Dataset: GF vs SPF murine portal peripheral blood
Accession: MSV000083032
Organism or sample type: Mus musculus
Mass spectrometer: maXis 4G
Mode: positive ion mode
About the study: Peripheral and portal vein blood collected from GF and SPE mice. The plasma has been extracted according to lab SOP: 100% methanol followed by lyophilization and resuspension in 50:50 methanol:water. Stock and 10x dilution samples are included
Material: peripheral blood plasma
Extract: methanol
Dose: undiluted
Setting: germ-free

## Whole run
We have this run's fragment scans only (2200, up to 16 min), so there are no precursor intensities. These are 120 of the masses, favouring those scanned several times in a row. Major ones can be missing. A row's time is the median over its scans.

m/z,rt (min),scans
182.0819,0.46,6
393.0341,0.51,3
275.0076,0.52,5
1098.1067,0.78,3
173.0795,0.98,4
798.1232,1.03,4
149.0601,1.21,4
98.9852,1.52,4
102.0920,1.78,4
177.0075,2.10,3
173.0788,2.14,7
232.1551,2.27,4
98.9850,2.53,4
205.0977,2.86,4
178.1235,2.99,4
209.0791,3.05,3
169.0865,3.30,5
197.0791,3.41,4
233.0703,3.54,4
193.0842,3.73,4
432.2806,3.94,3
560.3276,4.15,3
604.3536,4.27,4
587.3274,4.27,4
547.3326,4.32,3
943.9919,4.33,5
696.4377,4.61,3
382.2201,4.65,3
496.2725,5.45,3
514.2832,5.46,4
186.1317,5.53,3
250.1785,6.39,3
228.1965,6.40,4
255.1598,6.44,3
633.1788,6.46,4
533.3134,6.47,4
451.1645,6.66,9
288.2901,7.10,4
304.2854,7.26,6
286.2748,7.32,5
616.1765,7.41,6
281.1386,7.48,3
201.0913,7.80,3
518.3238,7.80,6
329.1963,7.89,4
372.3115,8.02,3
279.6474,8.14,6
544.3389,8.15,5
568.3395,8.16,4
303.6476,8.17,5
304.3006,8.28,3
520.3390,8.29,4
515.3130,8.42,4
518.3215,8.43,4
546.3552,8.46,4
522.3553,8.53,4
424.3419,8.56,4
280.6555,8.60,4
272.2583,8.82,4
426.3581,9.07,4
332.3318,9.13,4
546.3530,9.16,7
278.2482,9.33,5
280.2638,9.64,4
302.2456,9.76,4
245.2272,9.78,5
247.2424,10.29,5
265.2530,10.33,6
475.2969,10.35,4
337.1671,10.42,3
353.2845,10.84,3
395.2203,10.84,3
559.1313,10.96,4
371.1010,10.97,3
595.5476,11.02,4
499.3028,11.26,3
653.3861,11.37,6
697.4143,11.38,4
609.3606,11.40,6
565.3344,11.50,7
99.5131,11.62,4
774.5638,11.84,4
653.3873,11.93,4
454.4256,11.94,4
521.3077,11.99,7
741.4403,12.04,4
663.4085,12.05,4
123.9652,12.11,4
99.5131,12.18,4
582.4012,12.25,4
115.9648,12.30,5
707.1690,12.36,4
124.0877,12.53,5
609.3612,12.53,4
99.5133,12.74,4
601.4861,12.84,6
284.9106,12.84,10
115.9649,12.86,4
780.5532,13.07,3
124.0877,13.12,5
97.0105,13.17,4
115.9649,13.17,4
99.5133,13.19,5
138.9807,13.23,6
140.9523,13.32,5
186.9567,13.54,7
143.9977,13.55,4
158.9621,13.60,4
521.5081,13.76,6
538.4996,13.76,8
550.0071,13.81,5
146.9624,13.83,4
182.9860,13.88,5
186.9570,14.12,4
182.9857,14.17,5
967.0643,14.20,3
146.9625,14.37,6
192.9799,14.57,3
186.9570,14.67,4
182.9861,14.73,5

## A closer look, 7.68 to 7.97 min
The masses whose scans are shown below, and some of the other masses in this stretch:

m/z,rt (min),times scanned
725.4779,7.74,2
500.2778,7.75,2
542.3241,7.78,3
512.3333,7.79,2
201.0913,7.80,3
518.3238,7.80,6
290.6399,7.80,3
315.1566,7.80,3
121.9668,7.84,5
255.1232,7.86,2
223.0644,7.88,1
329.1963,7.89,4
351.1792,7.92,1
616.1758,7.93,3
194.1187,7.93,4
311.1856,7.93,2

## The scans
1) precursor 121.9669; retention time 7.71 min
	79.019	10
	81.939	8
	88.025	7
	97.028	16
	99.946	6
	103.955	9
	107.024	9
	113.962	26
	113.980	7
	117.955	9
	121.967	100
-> Reads as inorganic or metal-containing ion. Estimated probability 0.80.

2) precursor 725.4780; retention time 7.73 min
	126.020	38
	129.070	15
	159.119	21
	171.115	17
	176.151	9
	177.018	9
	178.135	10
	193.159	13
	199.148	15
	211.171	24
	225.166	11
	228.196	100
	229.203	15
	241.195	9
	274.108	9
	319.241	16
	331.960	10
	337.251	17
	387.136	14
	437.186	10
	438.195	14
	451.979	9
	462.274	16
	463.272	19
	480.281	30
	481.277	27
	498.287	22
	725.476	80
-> Small ions: 129.070 C10H9+.

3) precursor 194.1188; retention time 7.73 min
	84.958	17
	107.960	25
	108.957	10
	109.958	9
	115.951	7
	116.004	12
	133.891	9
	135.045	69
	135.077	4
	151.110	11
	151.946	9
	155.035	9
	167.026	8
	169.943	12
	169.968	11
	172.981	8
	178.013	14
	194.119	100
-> Best ion formula, uncertain: C11H16NO2+. This scan alone may not settle the call.

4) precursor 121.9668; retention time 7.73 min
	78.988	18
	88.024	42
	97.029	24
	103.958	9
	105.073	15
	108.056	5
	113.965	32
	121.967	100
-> Reads as inorganic or metal-containing ion. This scan alone may not settle the call. Estimated probability 0.78.

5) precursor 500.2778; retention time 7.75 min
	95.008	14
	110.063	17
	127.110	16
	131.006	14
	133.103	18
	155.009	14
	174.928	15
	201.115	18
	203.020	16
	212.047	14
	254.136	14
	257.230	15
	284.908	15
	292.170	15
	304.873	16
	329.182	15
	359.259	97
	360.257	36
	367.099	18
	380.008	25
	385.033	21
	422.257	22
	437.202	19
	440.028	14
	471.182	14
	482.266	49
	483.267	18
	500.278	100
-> Lipid: LPE 20:5 (C25H42NO7P, [M+H]+).
Peak assignments:
  500.278 C25H43NO7P+ precursor
  482.266 C25H41NO6P+ (H2O lost)
  359.259 C23H35O3+
  292.170 C13H27NO4P+
  201.115 C13H15NO+•

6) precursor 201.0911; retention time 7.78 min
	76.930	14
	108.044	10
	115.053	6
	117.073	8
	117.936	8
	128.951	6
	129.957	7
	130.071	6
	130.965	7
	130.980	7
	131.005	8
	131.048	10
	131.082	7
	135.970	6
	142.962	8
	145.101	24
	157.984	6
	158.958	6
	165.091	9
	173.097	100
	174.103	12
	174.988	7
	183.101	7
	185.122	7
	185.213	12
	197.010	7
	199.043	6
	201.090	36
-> Best ion formula, uncertain: C13H13O2+. Estimated probability 0.87.
Peak assignments:
  201.090 C13H13O2+ precursor
  173.097 C12H13O+ (CO lost)
  145.101 C11H13+ (C2O2 lost)

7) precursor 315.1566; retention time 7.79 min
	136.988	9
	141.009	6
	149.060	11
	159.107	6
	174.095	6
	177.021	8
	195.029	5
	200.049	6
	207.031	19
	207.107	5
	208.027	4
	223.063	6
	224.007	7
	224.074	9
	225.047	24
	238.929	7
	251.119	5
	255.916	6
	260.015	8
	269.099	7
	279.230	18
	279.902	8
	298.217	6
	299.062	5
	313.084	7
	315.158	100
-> Best ion formula, uncertain: C17H24NaO4+. Another ion of the same compound would help confirm this.

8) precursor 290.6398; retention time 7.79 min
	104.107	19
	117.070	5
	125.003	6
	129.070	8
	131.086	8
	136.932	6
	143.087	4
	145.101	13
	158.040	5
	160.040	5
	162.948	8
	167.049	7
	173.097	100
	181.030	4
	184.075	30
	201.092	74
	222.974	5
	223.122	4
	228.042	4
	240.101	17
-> Not annotated.

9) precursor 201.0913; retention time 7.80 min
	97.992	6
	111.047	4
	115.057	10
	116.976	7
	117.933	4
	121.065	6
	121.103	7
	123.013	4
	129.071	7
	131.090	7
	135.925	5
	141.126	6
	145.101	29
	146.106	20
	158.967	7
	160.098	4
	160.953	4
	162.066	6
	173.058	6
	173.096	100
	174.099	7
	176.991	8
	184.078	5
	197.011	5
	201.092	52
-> Likely formula C13H12O2 ([M+H]+, ion C13H13O2+). Estimated probability 0.74.
Peak assignments:
  201.092 C13H13O2+ precursor
  173.096 C12H13O+ (CO lost)
  145.101 C11H13+ (C2O2 lost)
  129.071 C10H9+ (C3H4O2 lost)
  121.065 C8H9O+ (C5H4O lost)

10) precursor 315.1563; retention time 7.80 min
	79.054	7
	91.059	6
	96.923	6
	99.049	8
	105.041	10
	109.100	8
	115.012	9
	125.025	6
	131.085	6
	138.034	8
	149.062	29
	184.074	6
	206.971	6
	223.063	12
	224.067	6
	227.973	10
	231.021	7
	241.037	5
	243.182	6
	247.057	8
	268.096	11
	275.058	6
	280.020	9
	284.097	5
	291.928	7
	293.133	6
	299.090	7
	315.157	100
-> Best ion formula, uncertain: C17H24NaO4+. Another ion of the same compound would help confirm this.

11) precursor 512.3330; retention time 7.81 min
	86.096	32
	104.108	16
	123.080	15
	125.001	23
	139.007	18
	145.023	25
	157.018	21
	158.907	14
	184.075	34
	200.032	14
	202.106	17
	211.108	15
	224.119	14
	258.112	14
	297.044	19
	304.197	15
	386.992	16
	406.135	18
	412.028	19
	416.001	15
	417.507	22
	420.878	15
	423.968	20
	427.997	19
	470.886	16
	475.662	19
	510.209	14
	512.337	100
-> Best ion formula, uncertain: C24H51NO8P+. This scan alone may not settle the call. Some main peaks are unassigned, so the spectrum may be mixed.

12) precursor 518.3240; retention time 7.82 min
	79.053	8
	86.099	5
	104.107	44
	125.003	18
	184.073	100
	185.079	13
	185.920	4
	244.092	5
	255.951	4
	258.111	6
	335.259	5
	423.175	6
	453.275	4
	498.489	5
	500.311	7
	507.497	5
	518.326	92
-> A weak lead: LPC 18:3, C26H48NO7P, [M+H]+. This scan alone may not settle the call. Estimated probability 0.61.
Peak assignments:
  518.326 C26H49NO7P+ precursor
  335.259 C21H35O3+
  258.111 C8H21NO6P+
  184.073 C5H15NO4P+
  104.107 C5H14NO+

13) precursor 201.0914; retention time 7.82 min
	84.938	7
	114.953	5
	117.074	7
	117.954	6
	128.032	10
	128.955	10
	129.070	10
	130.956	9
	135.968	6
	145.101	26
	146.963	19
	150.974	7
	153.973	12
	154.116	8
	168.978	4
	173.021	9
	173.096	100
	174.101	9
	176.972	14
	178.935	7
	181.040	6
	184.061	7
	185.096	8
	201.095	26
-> Ion formula C13H13O2+; adduct and structure open. This scan alone may not settle the call.

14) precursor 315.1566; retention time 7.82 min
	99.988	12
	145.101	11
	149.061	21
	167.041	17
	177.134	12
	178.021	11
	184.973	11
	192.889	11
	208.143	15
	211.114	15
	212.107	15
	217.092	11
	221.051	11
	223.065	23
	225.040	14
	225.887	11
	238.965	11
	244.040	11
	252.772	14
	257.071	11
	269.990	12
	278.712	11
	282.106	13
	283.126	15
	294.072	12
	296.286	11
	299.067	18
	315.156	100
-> Best ion formula, uncertain: C17H24NaO4+. Another ion of the same compound would help confirm this. Some main peaks are unassigned, so the spectrum may be mixed.

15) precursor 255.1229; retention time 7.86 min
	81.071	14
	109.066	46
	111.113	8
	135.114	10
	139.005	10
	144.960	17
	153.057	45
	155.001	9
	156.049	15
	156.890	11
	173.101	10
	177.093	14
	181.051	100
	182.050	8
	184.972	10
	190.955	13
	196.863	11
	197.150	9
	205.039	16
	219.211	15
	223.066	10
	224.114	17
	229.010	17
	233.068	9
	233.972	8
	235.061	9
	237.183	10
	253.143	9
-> Best ion formula, uncertain: C13H19O5+. Some main peaks are unassigned, so the spectrum may be mixed.

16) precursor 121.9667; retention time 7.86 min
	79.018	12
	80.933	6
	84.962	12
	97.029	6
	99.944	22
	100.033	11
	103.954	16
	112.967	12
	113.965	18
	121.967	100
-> Reads as inorganic or metal-containing ion. Estimated probability 0.65.

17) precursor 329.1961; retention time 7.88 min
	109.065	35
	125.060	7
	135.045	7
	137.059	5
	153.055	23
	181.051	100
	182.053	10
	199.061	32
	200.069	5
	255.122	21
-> Likely formula C17H28O6 ([M+H]+, ion C17H29O6+). Estimated probability 0.81.
Peak assignments:
  199.061 C9H11O5+
  181.051 C9H9O4+
  153.055 C8H9O3+
  135.045 C8H7O2+
  125.060 C7H9O2+
  109.065 C7H9O+
Chance of each structure for C17H28O6 [M+H]+:
  0.14 2,3-bis(butoxycarbonyl)cyclohexane-1-carboxylic acid, CCCCOC(=O)C1CCCC(C(=O)O)C1C(=O)OCCCC
  0.08 3,5-bis(butoxycarbonyl)cyclohexane-1-carboxylic acid, CCCCOC(=O)C1CC(C(=O)O)CC(C(=O)OCCCC)C1
  0.06 3,4-bis(butoxycarbonyl)cyclohexane-1-carboxylic acid, CCCCOC(=O)C1CCC(C(=O)O)CC1C(=O)OCCCC
  0.06 CC(C)COC(=O)C1CCCC(C(=O)O)C1C(=O)OCC(C)C
  0.04 2,6-bis(butoxycarbonyl)cyclohexane-1-carboxylic acid, CCCCOC(=O)C1CCCC(C(=O)OCCCC)C1C(=O)O
  0.62 something else

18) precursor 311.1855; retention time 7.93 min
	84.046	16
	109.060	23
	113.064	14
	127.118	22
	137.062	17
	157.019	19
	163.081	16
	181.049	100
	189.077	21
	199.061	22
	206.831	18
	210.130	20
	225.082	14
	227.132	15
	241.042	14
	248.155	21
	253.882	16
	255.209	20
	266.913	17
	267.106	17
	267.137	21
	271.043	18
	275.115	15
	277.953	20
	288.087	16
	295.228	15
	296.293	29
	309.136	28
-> Best ion formula, uncertain: C17H27O5+. This scan alone may not settle the call. Some main peaks are unassigned, so the spectrum may be mixed.

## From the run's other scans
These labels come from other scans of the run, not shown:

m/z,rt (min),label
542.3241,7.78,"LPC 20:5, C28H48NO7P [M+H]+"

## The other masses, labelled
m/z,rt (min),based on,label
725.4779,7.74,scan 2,not assigned
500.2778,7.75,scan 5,"LPE 20:5, C25H42NO7P [M+H]+"
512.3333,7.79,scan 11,tentatively C24H51NO8P+ (the spectrum may be mixed)
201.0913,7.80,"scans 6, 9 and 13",probably C13H12O2 [M+H]+
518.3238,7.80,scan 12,"tentatively LPC 18:3, C26H48NO7P [M+H]+"
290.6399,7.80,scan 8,not assigned
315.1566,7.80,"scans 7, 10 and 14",tentatively C17H24NaO4+
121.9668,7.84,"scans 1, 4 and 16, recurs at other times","probably an inorganic or metal-containing ion (perhaps background, or a peak's tail)"
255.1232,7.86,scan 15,tentatively C13H19O5+ (the spectrum may be mixed)
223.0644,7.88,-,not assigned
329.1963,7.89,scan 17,probably C17H28O6 [M+H]+
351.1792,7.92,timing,probably [M+Na]+ of the molecule that gives 329.1963 (C17H28O6)
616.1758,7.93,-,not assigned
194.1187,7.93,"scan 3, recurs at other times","tentatively C11H16NO2+ (perhaps background, or a peak's tail)"
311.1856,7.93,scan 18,tentatively C17H27O5+ (the spectrum may be mixed)

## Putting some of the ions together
- At 7.89 min, 2 masses probably come from one molecule, C17H28O6: 329.1963 [M+H]+ and 351.1792 [M+Na]+.